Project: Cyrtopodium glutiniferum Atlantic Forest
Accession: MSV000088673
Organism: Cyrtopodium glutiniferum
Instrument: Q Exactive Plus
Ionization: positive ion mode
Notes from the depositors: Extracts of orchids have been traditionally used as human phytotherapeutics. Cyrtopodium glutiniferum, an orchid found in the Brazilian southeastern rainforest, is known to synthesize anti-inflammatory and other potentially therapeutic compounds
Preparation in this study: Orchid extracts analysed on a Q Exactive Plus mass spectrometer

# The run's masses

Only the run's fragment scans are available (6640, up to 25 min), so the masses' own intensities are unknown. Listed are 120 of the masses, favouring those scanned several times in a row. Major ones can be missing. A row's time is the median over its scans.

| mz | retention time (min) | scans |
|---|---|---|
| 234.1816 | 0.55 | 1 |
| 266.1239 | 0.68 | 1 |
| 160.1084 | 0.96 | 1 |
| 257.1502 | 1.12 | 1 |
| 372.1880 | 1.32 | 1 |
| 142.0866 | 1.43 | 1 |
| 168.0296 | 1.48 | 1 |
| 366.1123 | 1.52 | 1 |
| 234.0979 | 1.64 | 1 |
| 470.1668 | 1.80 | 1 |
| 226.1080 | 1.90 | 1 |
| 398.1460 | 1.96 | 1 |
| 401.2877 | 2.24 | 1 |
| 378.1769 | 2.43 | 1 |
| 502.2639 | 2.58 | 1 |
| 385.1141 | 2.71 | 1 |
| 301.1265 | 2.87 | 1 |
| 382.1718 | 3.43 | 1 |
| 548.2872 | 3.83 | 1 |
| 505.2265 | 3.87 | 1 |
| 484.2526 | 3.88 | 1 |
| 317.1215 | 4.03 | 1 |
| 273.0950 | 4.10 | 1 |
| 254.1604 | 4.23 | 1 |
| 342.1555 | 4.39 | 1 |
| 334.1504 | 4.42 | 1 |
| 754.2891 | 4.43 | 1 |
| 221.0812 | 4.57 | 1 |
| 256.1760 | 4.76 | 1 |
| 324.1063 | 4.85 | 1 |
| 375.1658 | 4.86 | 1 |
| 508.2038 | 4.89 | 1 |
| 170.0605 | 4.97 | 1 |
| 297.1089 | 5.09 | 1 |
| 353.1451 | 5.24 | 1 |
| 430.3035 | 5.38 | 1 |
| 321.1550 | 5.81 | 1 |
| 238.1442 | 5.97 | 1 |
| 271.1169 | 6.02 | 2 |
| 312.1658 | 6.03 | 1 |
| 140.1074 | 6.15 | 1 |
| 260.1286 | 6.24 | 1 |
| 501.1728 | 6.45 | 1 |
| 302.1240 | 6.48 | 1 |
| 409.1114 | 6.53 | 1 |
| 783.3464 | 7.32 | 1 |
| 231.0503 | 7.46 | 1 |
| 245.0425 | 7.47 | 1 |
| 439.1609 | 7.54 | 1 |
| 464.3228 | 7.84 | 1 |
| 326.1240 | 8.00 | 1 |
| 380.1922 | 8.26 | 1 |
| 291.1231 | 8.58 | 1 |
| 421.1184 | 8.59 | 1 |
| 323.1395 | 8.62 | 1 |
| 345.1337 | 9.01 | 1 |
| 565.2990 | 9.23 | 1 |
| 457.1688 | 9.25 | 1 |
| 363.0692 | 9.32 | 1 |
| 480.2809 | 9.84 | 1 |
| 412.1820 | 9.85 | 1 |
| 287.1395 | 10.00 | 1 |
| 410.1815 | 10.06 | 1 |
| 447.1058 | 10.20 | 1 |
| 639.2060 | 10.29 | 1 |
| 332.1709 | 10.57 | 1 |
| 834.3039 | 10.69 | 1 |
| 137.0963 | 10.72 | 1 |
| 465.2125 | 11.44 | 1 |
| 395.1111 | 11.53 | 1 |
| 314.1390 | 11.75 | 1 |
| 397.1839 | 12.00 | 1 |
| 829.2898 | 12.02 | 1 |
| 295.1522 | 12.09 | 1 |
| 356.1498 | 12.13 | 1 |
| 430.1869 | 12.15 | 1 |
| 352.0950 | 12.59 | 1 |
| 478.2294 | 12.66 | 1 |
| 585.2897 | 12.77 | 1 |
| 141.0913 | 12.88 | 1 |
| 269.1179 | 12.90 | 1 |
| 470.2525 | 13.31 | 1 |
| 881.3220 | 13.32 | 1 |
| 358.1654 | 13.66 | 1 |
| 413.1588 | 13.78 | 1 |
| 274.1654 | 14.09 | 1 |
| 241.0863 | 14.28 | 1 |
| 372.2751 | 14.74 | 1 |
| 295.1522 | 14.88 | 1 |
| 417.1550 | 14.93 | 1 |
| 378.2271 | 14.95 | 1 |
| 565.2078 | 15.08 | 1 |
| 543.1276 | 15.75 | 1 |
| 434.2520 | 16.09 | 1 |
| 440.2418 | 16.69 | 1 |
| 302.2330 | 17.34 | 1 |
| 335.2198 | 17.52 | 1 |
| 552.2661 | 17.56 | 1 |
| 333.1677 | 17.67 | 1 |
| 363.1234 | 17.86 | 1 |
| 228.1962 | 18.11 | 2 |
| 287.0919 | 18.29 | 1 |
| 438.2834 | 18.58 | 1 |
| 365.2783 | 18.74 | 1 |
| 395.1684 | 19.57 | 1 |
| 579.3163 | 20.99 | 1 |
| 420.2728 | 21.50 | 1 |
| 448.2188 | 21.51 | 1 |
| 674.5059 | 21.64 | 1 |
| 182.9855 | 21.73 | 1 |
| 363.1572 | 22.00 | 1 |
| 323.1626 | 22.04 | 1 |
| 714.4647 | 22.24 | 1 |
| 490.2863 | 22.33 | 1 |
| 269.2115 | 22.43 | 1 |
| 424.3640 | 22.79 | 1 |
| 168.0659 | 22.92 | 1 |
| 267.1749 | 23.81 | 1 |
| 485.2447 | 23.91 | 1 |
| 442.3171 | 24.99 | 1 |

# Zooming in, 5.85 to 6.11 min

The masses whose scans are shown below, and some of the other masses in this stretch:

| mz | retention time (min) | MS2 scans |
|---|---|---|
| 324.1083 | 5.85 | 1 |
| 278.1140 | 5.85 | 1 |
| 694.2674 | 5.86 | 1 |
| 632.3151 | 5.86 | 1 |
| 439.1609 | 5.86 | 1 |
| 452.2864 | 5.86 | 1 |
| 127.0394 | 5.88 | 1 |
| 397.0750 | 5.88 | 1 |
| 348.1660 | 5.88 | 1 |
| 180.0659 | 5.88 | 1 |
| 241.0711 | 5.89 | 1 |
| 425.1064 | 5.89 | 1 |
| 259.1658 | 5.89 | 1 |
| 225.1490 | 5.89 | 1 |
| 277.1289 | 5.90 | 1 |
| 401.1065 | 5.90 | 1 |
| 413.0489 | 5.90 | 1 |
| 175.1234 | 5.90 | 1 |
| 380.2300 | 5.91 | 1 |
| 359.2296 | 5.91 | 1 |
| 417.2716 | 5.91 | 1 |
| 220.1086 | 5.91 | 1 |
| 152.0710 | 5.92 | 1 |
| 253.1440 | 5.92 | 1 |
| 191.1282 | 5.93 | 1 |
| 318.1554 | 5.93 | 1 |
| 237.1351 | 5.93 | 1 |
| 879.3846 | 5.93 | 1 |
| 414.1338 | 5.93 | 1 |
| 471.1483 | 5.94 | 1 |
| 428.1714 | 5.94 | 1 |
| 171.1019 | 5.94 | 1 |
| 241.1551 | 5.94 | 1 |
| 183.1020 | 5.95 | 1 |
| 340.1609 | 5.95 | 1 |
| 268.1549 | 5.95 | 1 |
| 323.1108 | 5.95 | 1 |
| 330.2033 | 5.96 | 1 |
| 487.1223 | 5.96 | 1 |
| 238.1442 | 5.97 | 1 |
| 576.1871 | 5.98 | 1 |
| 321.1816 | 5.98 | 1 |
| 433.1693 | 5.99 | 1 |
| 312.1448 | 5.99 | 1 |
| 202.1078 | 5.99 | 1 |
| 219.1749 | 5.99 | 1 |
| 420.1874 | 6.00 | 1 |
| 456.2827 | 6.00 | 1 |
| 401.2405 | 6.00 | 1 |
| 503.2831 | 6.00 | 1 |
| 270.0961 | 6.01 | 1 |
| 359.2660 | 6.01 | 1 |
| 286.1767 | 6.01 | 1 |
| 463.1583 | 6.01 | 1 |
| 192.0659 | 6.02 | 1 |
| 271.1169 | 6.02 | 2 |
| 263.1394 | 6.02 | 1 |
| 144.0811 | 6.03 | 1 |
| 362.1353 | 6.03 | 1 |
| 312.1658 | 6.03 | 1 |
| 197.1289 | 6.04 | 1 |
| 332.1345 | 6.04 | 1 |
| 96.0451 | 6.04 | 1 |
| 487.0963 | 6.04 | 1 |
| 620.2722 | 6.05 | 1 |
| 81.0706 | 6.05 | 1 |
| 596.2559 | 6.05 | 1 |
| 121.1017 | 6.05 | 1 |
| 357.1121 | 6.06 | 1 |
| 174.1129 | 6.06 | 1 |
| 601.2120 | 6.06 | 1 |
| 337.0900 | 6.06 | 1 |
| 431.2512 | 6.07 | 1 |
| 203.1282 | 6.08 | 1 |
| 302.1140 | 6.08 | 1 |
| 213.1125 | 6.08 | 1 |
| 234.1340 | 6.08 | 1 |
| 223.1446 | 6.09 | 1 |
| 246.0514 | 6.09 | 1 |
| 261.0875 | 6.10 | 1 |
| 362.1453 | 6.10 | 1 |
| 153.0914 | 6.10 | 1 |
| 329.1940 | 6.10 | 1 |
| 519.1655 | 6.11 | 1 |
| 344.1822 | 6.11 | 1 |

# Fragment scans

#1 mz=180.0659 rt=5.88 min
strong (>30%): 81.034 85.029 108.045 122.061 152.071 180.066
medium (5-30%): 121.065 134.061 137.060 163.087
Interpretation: C9H10NO3+; most likely C9H9NO3 as [M+H]+. No structure assigned. (p = 0.71).
Chance of each structure for C9H9NO3 [M+H]+: Erbstatin, O=CNC=Cc1cc(O)ccc1O, p=0.39; CC1C(=O)OCc2ccc(C=O)n21, p=0.05; 5-hydroxy-3-methyl-2H-1,3-benzoxazole-2-carbaldehyde, CN1c2cc(O)ccc2OC1C=O, p=0.04; not listed, p=0.52
Peak assignments: 180.066: precursor; 152.071: C8H10NO2+ (loss of CO); 137.060: C8H9O2+ (loss of HNCO); 134.061: C8H8NO+ (loss of CH2O2); 122.061: C7H8NO+ (loss of C2H2O2); 121.065: C8H9O+ (loss of CHNO2); 108.045: C6H6NO+ (loss of C3H4O2); 85.029: C4H5O2+ (loss of C5H5NO); 81.034: C5H5O+ (loss of C4H5NO2)

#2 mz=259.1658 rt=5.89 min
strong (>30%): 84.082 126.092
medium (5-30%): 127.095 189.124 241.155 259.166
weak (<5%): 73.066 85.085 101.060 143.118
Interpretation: C12H23N2O4+; most likely C12H22N2O4 as [M+H]+. No structure assigned. (p = 0.99). Likely class: Carboxylic acids and derivatives.
Chance of each structure for C12H22N2O4 [M+H]+: CCCC(=O)NC(CCCCNC(C)=O)C(=O)O (in silico), p=0.20; CCCC(=O)NCCCCC(NC(C)=O)C(=O)O (in silico), p=0.04; not listed, p=0.76
Peak assignments: 259.166: precursor; 241.155: C12H21N2O3+ (loss of H2O); 189.124: C8H17N2O3+ (loss of C4H6O); 143.118: C7H15N2O+; 126.092: C7H12NO+; 101.060: C5H9O2+; 84.082: C5H10N+

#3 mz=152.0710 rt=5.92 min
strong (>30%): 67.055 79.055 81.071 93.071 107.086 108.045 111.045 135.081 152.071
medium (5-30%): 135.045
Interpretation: The ion is C8H10NO2+. (p = 0.99).
Peak assignments: 152.071: precursor; 135.045: C8H7O2+ (loss of NH3); 111.045: C6H7O2+ (loss of C2H3N); 108.045: C6H6NO+ (loss of C2H4O); 93.071: C7H9+ (loss of CHNO2); 81.071: C6H9+ (loss of C2HNO2); 79.055: C6H7+ (loss of C2H3NO2); 67.055: C5H7+ (loss of C3H3NO2)

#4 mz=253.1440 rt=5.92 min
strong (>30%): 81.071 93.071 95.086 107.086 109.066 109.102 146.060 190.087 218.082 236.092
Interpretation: The ion is C14H21O4+. (p = 0.95).
Peak assignments: 109.102: C8H13+; 109.066: C7H9O+; 107.086: C8H11+; 95.086: C7H11+; 93.071: C7H9+; 81.071: C6H9+

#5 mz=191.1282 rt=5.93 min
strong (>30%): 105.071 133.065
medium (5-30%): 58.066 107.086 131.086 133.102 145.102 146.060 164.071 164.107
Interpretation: Ion formula probably C9H19O4+. This ion alone may not settle the call. Some main peaks are unassigned, so the spectrum may be mixed.

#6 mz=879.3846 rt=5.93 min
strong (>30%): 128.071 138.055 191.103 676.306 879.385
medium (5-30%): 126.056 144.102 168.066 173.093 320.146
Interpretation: C36H59N6O19+; most likely C36H58N6O19 as [M+H]+. No structure assigned. (p = 0.90). Likely class: Carboxylic acids and derivatives.
Chance of each structure for C36H58N6O19 [M+H]+: CC(=O)NC1C(OC2C3COC(O3)C(NC(C)=O)C2OC(C)C(=O)NC(C(=O)NC(CCC(=O)NC(CCCC(N)C(=O)O)C(=O)O)C(=O)O)C(C)C)OC(CO)C(O)C1O (in silico), p=0.17; not listed, p=0.83
Peak assignments: 879.385: precursor; 191.103: C7H15N2O4+; 173.093: C7H13N2O3+; 168.066: C8H10NO3+; 144.102: C7H14NO2+; 138.055: C7H8NO2+; 128.071: C6H10NO2+; 126.056: C6H8NO2+

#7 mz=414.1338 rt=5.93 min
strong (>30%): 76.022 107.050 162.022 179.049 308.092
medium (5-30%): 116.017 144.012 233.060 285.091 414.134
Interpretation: [M+H]+ of S-(4-Hydroxybenzyl)glutathione (C17H23N3O7S); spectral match. NC(CCC(=O)NC(CSCc1ccc(O)cc1)C(=O)NCC(=O)O)C(=O)O The spectrum does not separate it from C=CC=CC=CC(=O)NC(CCC(=O)NC(CS)C(=O)NCC(=O)O)C(=O)O.
Peak assignments: 414.134: precursor; 308.092: C10H18N3O6S+; 285.091: C12H17N2O4S+; 179.049: C5H11N2O3S+; 162.022: C5H8NO3S+; 144.012: C5H6NO2S+; 116.017: C4H6NOS+; 107.050: C7H7O+; 76.022: C2H6NS+

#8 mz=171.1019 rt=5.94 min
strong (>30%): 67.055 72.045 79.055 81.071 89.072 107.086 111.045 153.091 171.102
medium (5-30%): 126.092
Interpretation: C9H15O3+; most likely C9H14O3 as [M+H]+. No structure assigned. (p = 0.96).
Peak assignments: 171.102: precursor; 153.091: C9H13O2+ (loss of H2O); 111.045: C6H7O2+ (loss of C3H8O); 107.086: C8H11+ (loss of CH2O2 + H2O); 81.071: C6H9+ (loss of C3H6O3); 79.055: C6H7+ (loss of C3H8O3); 67.055: C5H7+

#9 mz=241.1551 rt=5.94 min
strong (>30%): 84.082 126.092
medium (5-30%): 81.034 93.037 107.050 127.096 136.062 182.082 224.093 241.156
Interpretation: Appears at about the same time as scan 2, and the two masses fit one molecule, C12H22N2O4, as [M+H]+ there and [M+H-H2O]+ here. So this ion is probably C12H21N2O3+.
Peak assignments: 241.156: precursor; 182.082: C9H12NO3+ (loss of C3H9N); 126.092: C7H12NO+; 107.050: C7H7O+; 84.082: C5H10N+; 81.034: C5H5O+

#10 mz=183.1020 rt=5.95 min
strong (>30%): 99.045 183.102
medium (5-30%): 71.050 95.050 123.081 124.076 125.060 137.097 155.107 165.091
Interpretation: The ion is C10H15O3+. (p = 1.00).
Peak assignments: 183.102: precursor; 165.091: C10H13O2+ (loss of H2O); 155.107: C9H15O2+ (loss of CO); 137.097: C9H13O+ (loss of CH2O2); 125.060: C7H9O2+ (loss of C3H6O); 123.081: C8H11O+ (loss of C2H4O2); 99.045: C5H7O2+ (loss of C5H8O); 95.050: C6H7O+ (loss of C4H8O2); 71.050: C4H7O+

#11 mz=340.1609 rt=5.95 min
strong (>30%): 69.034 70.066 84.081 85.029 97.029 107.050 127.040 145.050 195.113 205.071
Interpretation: The ion is C13H26NO9+. (p = 1.00).
Peak assignments: 205.071: C8H13O6+; 145.050: C6H9O4+; 127.040: C6H7O3+; 107.050: C7H7O+; 97.029: C5H5O2+; 85.029: C4H5O2+; 69.034: C4H5O+

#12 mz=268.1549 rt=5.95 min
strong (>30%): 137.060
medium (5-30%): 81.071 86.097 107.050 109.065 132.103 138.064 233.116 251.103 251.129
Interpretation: The ion is C14H22NO4+. (p = 1.00).
Peak assignments: 251.129: C14H19O4+ (loss of NH3); 137.060: C8H9O2+; 109.065: C7H9O+; 107.050: C7H7O+; 81.071: C6H9+

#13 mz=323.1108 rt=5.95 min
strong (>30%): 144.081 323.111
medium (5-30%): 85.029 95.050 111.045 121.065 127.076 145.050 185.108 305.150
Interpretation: The ion is C14H20NaO7+. This ion alone may not settle the call.

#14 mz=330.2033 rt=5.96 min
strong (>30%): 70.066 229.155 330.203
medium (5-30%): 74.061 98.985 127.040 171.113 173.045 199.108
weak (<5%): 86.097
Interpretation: Tentatively Ile-Pro-Thr, CCC(C)C(N)C(=O)N1CCCC1C(=O)NC(C(=O)O)C(C)O or a related isomer (C15H27N3O5, [M+H]+). (p = 0.51).
Peak assignments: 330.203: precursor; 229.155: C11H21N2O3+; 199.108: C9H15N2O3+; 173.045: C7H9O5+; 171.113: C8H15N2O2+; 127.040: C6H7O3+; 86.097: C5H12N+; 74.061: C3H8NO+; 70.066: C4H8N+

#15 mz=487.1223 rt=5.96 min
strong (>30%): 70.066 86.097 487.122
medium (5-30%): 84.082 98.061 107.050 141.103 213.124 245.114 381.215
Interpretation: By mass alone: 141.103 C7H13N2O+, 107.050 C7H7O+, 98.061 C5H8NO+, 86.097 C5H12N+, 84.082 C5H10N+. Possible markers: 86.097 (leucine or isoleucine immonium), 84.082 (lysine or pipecolate immonium). Formula: undetermined. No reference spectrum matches.

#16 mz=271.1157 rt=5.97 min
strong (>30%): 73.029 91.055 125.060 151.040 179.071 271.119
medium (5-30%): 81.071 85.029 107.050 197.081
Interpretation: By mass alone: 107.050 C7H7O+, 91.055 C7H7+, 85.029 C4H5O2+, 81.071 C6H9+. Possible markers: 91.055 (benzyl or tropylium). Formula: undetermined. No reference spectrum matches.

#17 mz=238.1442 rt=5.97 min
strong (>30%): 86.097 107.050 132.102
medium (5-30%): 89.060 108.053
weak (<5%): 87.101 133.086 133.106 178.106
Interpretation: C13H20NO3+; most likely C13H19NO3 as [M+H]+. No structure assigned. (p = 0.99). Likely class: Carboxylic acids and derivatives.
Peak assignments: 132.102: C6H14NO2+; 107.050: C7H7O+; 86.097: C5H12N+

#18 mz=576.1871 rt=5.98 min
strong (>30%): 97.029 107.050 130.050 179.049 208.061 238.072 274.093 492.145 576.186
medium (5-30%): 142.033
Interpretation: C23H34N3O12S+; most likely C23H33N3O12S as [M+H]+. No structure assigned. (p = 0.98). Likely class: Carboxylic acids and derivatives.
Peak assignments: 576.186: precursor; 492.145: C22H26N3O8S+; 274.093: C11H16NO7+; 238.072: C11H12NO5+; 208.061: C10H10NO4+; 179.049: C5H11N2O3S+; 142.033: C6H8NOS+; 130.050: C5H8NO3+; 107.050: C7H7O+; 97.029: C5H5O2+

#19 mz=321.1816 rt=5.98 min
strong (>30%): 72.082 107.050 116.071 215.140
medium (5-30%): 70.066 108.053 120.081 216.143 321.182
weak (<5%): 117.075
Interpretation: C17H25N2O4+; most likely C17H24N2O4 as [M+H]+. No structure assigned. (p = 0.97). Likely class: Carboxylic acids and derivatives.
Chance of each structure for C17H24N2O4 [M+H]+: CC(C)C(NCc1ccccc1O)C(=O)N1CCCC1C(=O)O (in silico), p=0.13; not listed, p=0.87
Peak assignments: 321.182: precursor; 215.140: C10H19N2O3+; 120.081: C8H10N+; 116.071: C5H10NO2+; 107.050: C7H7O+; 72.082: C4H10N+; 70.066: C4H8N+

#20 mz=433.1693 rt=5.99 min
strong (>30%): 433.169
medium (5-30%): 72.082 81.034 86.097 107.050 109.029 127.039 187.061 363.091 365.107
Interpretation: By mass alone: 127.039 C6H7O3+, 109.029 C6H5O2+, 107.050 C7H7O+, 86.097 C5H12N+, 81.034 C5H5O+. Possible markers: 86.097 (leucine or isoleucine immonium). Formula: undetermined. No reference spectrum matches.

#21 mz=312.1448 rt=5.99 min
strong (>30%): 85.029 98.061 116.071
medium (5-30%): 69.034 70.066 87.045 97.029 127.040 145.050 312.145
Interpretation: C15H22NO6+; most likely C15H21NO6 as [M+H]+. No structure assigned. (p = 0.72).
Peak assignments: 312.145: precursor; 145.050: C6H9O4+; 127.040: C6H7O3+; 116.071: C5H10NO2+; 98.061: C5H8NO+; 97.029: C5H5O2+; 87.045: C4H7O2+; 85.029: C4H5O2+; 70.066: C4H8N+; 69.034: C4H5O+

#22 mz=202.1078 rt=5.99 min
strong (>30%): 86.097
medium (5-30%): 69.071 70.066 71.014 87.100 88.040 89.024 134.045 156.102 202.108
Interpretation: The ion is C9H16NO4+. (p = 0.99).
Peak assignments: 202.108: precursor; 156.102: C8H14NO2+ (loss of CH2O2); 134.045: C4H8NO4+ (loss of C5H8); 89.024: C3H5O3+; 88.040: C3H6NO2+; 86.097: C5H12N+; 71.014: C3H3O2+; 70.066: C4H8N+; 69.071: C5H9+

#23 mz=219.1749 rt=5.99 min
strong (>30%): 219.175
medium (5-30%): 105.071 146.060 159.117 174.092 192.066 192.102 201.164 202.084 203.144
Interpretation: The ion is C15H23O+. (p = 1.00).
Peak assignments: 219.175: precursor; 203.144: C14H19O+ (loss of CH4); 201.164: C15H21+ (loss of H2O); 159.117: C12H15+ (loss of C3H8O); 105.071: C8H9+

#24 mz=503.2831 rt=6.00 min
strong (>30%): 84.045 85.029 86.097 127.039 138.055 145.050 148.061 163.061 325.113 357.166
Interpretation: By mass alone: 148.061 C5H10NO4+, 138.055 C7H8NO2+, 127.039 C6H7O3+, 86.097 C5H12N+, 85.029 C4H5O2+, 84.045 C4H6NO+. Possible markers: 86.097 (leucine or isoleucine immonium), 84.045 (glutamate or glutamine fragment). Formula: undetermined. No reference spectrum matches.

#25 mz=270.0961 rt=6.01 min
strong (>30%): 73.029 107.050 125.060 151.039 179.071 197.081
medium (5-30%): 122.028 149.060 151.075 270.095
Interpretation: By mass alone: 151.039 C8H7O3+, 125.060 C7H9O2+, 107.050 C7H7O+, 73.029 C3H5O2+. Formula: undetermined. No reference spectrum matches.

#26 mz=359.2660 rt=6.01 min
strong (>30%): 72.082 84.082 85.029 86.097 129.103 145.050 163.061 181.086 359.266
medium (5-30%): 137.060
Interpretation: By mass alone: 145.050 C6H9O4+, 129.103 C6H13N2O+, 86.097 C5H12N+, 85.029 C4H5O2+, 84.082 C5H10N+, 72.082 C4H10N+. Possible markers: 86.097 (leucine or isoleucine immonium), 84.082 (lysine or pipecolate immonium). Formula: undetermined. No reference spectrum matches.

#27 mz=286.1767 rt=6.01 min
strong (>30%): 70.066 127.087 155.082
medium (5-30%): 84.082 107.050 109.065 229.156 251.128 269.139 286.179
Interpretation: C13H24N3O4+; most likely C13H23N3O4 as [M+H]+. No structure assigned. (p = 0.83).
Chance of each structure for C13H23N3O4 [M+H]+: Gly-Pro-Ile, CCC(C)C(NC(=O)C1CCCN1C(=O)CN)C(=O)O, p=0.19; Gly-Pro-Leu, CC(C)CC(NC(=O)C1CCCN1C(=O)CN)C(=O)O, p=0.18; Pro-Gly-Ile, CCC(C)C(NC(=O)CNC(=O)C1CCCN1)C(=O)O, p=0.09; not listed, p=0.54
Peak assignments: 286.179: precursor; 229.156: C11H21N2O3+ (loss of C2H3NO); 155.082: C7H11N2O2+; 127.087: C6H11N2O+; 109.065: C7H9O+; 107.050: C7H7O+; 84.082: C5H10N+; 70.066: C4H8N+

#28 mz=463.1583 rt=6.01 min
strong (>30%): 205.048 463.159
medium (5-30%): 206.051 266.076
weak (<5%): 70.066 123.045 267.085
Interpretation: C21H28NaO10+; most likely C21H28O10 as [M+Na]+. No structure assigned. (p = 0.90).
Chance of each structure for C21H28O10 [M+Na]+: COc1cc(C(O)C(CO)Oc2c(OC)cc(C(O)C(O)CO)cc2OC)ccc1O, p=0.23; not listed, p=0.77
Peak assignments: 463.159: precursor; 205.048: C9H10NaO4+

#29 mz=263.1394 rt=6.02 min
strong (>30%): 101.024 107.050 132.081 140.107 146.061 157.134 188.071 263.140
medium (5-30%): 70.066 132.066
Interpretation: The ion is C14H19N2O3+. (p = 1.00).
Peak assignments: 263.140: precursor; 188.071: C11H10NO2+ (loss of C3H9NO); 146.061: C9H8NO+; 140.107: C8H14NO+; 132.081: C9H10N+; 132.066: C5H10NO3+; 107.050: C7H7O+; 101.024: C4H5O3+; 70.066: C4H8N+

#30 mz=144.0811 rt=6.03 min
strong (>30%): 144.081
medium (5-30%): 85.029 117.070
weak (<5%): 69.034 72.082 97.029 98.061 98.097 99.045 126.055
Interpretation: Ion formula probably C10H10N+. This spectrum alone may not be enough to confirm it.

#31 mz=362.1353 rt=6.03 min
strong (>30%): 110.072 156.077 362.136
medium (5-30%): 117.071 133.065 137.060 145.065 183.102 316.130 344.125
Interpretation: C17H20N3O6+; most likely C17H19N3O6 as [M+H]+. No structure assigned. (p = 0.97). Likely class: Carboxylic acids and derivatives.
Peak assignments: 362.136: precursor; 344.125: C17H18N3O5+ (loss of H2O); 316.130: C16H18N3O4+ (loss of CH2O2); 183.102: C10H15O3+; 156.077: C6H10N3O2+; 145.065: C10H9O+; 137.060: C8H9O2+; 133.065: C9H9O+; 117.071: C9H9+; 110.072: C5H8N3+

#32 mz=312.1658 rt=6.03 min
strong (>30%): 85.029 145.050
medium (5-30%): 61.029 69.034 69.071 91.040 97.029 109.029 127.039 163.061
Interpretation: C12H26NO8+; most likely C12H22O8 as [M+NH4]+. No structure assigned. (p = 0.97).
Peak assignments: 163.061: C6H11O5+; 145.050: C6H9O4+; 127.039: C6H7O3+; 109.029: C6H5O2+; 97.029: C5H5O2+; 91.040: C3H7O3+; 85.029: C4H5O2+; 69.071: C5H9+; 69.034: C4H5O+; 61.029: C2H5O2+

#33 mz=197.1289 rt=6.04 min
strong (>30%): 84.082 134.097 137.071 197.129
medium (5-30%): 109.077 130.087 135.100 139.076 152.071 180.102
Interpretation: The ion is C10H17N2O2+. (p = 1.00).
Chance of each structure for C10H16N2O2 [M+H]+: alpha-Amino-1H-pyrrole-1-hexanoic acid, NC(CCCCn1cccc1)C(=O)O, p=0.09; Amyclenomycin, NC1C=CC(CCC(N)C(=O)O)C=C1, p=0.06; not listed, p=0.85
Peak assignments: 197.129: precursor; 180.102: C10H14NO2+ (loss of NH3); 152.071: C8H10NO2+ (loss of C2H7N); 139.076: C8H11O2+ (loss of C2H6N2); 137.071: C7H9N2O+ (loss of C3H8O); 134.097: C9H12N+ (loss of CH5NO2); 130.087: C6H12NO2+ (loss of C4H5N); 109.077: C6H9N2+ (loss of C4H8O2); 84.082: C5H10N+

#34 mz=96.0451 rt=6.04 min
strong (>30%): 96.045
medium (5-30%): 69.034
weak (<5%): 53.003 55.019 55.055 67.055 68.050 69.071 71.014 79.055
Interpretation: Losses from the precursor: HCN to 69.034, CO to 68.050. Formula: undetermined. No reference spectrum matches.

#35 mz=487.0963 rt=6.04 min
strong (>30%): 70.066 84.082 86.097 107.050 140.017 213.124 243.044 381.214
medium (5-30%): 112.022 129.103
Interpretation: By mass alone: 129.103 C6H13N2O+, 107.050 C7H7O+, 86.097 C5H12N+, 84.082 C5H10N+. Possible markers: 86.097 (leucine or isoleucine immonium), 84.082 (lysine or pipecolate immonium). Candidate ion formulas, none certain: C26H19N2O6S+, score 0.13. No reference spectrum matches.

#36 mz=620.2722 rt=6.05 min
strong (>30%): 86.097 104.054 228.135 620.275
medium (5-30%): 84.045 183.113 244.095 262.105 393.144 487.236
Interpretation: By mass alone: 86.097 C5H12N+, 84.045 C4H6NO+. Possible markers: 86.097 (leucine or isoleucine immonium), 84.045 (glutamate or glutamine fragment). Formula: undetermined. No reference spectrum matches.

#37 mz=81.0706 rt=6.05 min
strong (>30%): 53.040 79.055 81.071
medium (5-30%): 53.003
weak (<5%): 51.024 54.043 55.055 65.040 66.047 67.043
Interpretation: Losses from the precursor: C2H4 to 53.040. By mass alone: 79.055 C6H7+. Formula: undetermined. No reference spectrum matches.

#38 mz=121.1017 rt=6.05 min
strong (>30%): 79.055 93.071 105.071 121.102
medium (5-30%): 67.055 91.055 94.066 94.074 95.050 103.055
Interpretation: The ion is C9H13+. May be an in-source fragment. (p = 0.96).
Peak assignments: 121.102: precursor; 105.071: C8H9+ (loss of CH4); 93.071: C7H9+ (loss of C2H4); 91.055: C7H7+ (loss of C2H6); 79.055: C6H7+ (loss of C3H6); 67.055: C5H7+ (loss of C4H6)

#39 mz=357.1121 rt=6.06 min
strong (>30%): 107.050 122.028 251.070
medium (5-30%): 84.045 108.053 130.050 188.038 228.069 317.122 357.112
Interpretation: C15H21N2O6S+; most likely C15H20N2O6S as [M+H]+. No structure assigned. (p = 0.93). Likely class: Carboxylic acids and derivatives.
Peak assignments: 357.112: precursor; 251.070: C8H15N2O5S+; 228.069: C10H14NO3S+; 130.050: C5H8NO3+; 122.028: C3H8NO2S+; 107.050: C7H7O+; 84.045: C4H6NO+

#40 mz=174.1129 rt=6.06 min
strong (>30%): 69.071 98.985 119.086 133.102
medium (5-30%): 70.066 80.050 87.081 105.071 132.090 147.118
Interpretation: C8H16NO3+; most likely C8H15NO3 as [M+H]+. No structure assigned.

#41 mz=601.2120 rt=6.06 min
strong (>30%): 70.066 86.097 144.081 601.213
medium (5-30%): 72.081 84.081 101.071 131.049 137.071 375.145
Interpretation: By mass alone: 144.081 C10H10N+, 137.071 C7H9N2O+, 131.049 C9H7O+, 101.071 C4H9N2O+, 86.097 C5H12N+, 84.081 C5H10N+, 72.081 C4H10N+. Possible markers: 86.097 (leucine or isoleucine immonium), 84.081 (lysine or pipecolate immonium). Formula: undetermined. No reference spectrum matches.

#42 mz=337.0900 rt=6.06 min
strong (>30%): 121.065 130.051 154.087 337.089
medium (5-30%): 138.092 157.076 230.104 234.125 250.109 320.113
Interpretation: By mass alone: 157.076 C10H9N2+, 154.087 C8H12NO2+, 130.051 C5H8NO3+, 121.065 C8H9O+. Formula: undetermined. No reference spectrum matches.

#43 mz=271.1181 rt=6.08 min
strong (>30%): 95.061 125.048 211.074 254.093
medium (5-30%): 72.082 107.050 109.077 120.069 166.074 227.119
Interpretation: Ion formula probably C13H19O6+. This spectrum alone may not be enough to confirm it. Some main peaks are unassigned, so the spectrum may be mixed.

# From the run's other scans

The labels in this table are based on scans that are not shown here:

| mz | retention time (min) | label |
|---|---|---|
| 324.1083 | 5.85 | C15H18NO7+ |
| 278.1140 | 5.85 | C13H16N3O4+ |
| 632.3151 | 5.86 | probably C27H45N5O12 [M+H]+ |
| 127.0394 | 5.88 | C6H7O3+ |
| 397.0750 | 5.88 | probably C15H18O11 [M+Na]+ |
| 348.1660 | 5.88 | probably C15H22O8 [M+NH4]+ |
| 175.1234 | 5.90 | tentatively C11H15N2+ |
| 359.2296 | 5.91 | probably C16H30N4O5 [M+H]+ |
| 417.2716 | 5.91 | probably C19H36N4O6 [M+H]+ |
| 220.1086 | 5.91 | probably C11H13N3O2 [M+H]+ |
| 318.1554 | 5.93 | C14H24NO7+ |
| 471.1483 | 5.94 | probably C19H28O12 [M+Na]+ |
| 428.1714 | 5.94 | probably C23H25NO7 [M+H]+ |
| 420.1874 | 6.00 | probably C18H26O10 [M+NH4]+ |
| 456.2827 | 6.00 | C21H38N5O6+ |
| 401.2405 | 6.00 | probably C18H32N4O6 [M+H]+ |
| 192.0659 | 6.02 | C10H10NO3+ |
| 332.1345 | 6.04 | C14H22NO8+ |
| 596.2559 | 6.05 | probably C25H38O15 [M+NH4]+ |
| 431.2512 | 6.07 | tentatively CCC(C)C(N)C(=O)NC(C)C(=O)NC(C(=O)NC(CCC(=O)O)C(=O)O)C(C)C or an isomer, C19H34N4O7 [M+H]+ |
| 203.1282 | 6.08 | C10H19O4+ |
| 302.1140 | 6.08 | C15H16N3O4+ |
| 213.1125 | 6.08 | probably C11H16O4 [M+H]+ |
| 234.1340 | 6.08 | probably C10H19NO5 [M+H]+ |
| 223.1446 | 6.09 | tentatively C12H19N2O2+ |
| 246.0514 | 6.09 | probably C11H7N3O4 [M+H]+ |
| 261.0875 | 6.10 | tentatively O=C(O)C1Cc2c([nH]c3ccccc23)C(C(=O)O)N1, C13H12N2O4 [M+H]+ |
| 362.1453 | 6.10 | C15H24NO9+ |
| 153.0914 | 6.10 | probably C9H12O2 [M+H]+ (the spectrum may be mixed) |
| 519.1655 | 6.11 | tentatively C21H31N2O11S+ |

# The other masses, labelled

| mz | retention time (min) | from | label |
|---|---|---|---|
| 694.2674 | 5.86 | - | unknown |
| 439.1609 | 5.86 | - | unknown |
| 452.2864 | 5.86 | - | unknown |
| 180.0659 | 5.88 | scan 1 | probably C9H9NO3 [M+H]+ |
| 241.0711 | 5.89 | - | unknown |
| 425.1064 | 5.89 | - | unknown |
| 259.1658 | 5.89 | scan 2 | probably C12H22N2O4 [M+H]+ |
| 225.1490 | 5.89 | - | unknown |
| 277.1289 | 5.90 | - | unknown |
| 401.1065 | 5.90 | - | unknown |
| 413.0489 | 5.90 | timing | probably [M+K]+ of the molecule that gives 397.0750 (C15H18O11) |
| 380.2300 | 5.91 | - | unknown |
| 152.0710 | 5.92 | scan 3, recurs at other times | C8H10NO2+ (perhaps background, or a peak's tail) |
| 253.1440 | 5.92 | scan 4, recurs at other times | C14H21O4+ (perhaps background, or a peak's tail) |
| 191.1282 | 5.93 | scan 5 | tentatively C9H19O4+ (the spectrum may be mixed) |
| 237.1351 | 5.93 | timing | probably [M+NH4]+ of the molecule that gives 220.1086 (C11H13N3O2) |
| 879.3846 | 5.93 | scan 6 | probably C36H58N6O19 [M+H]+ |
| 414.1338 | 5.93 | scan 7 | putatively S-(4-Hydroxybenzyl)glutathione or an isomer, C17H23N3O7S [M+H]+ |
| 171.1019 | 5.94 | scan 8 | probably C9H14O3 [M+H]+ |
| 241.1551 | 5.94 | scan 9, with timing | probably [M+H-H2O]+ of the molecule that gives 259.1658 (C12H22N2O4) |
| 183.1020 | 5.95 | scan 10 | C10H15O3+ |
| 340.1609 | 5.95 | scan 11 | C13H26NO9+ |
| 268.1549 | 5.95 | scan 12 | C14H22NO4+ |
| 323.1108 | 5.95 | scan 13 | probably C14H20NaO7+ |
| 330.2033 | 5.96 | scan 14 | tentatively Ile-Pro-Thr or an isomer, C15H27N3O5 [M+H]+ |
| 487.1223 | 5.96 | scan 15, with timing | probably [M+K]+ of the molecule that gives 471.1483 (C19H28O12) |
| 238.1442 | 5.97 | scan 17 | probably C13H19NO3 [M+H]+ |
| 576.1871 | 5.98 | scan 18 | probably C23H33N3O12S [M+H]+ |
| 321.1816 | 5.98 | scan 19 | probably C17H24N2O4 [M+H]+ |
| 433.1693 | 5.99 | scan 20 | unknown |
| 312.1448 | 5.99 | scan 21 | probably C15H21NO6 [M+H]+ |
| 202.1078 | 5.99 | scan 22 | C9H16NO4+ |
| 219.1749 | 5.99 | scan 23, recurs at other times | C15H23O+ (perhaps background, or a peak's tail) |
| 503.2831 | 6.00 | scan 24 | unknown |
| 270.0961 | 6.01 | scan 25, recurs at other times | unknown (perhaps background, or a peak's tail) |
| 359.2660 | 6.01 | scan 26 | unknown |
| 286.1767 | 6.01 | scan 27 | probably C13H23N3O4 [M+H]+ |
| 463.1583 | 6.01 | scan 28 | probably C21H28O10 [M+Na]+ |
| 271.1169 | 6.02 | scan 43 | tentatively C13H19O6+ (the spectrum may be mixed) |
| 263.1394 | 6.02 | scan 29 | C14H19N2O3+ |
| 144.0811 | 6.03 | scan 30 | tentatively C10H10N+ |
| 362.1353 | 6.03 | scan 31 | probably C17H19N3O6 [M+H]+ |
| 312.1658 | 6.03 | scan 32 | probably C12H22O8 [M+NH4]+ |
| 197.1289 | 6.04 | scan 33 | C10H17N2O2+ |
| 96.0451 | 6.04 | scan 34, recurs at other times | unknown (perhaps background, or a peak's tail) |
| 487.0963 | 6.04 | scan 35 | unknown |
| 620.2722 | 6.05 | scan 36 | unknown |
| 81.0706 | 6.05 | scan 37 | unknown |
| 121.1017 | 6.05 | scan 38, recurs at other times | C9H13+ (perhaps background, or a peak's tail) |
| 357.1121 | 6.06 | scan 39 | probably C15H20N2O6S [M+H]+ |
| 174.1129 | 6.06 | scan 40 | probably C8H15NO3 [M+H]+ |
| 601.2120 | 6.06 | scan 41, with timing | probably [M+Na]+ of the molecule that gives 596.2559 (C25H38O15) |
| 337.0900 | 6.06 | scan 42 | unknown |
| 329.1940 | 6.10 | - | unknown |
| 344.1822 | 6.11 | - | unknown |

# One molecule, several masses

- At 5.88 min, 2 masses probably come from one molecule, C15H18O11: 397.0750 [M+Na]+ and 413.0489 [M+K]+.
- At 5.89 min, 2 masses probably come from one molecule, C12H22N2O4: 259.1658 [M+H]+ and 241.1551 [M+H-H2O]+.
- At 5.91 min, 2 masses probably come from one molecule, C11H13N3O2: 220.1086 [M+H]+ and 237.1351 [M+NH4]+.
- At 5.94 min, 2 masses probably come from one molecule, C19H28O12: 471.1483 [M+Na]+ and 487.1223 [M+K]+.
- At 6.05 min, 2 masses probably come from one molecule, C25H38O15: 596.2559 [M+NH4]+ and 601.2120 [M+Na]+.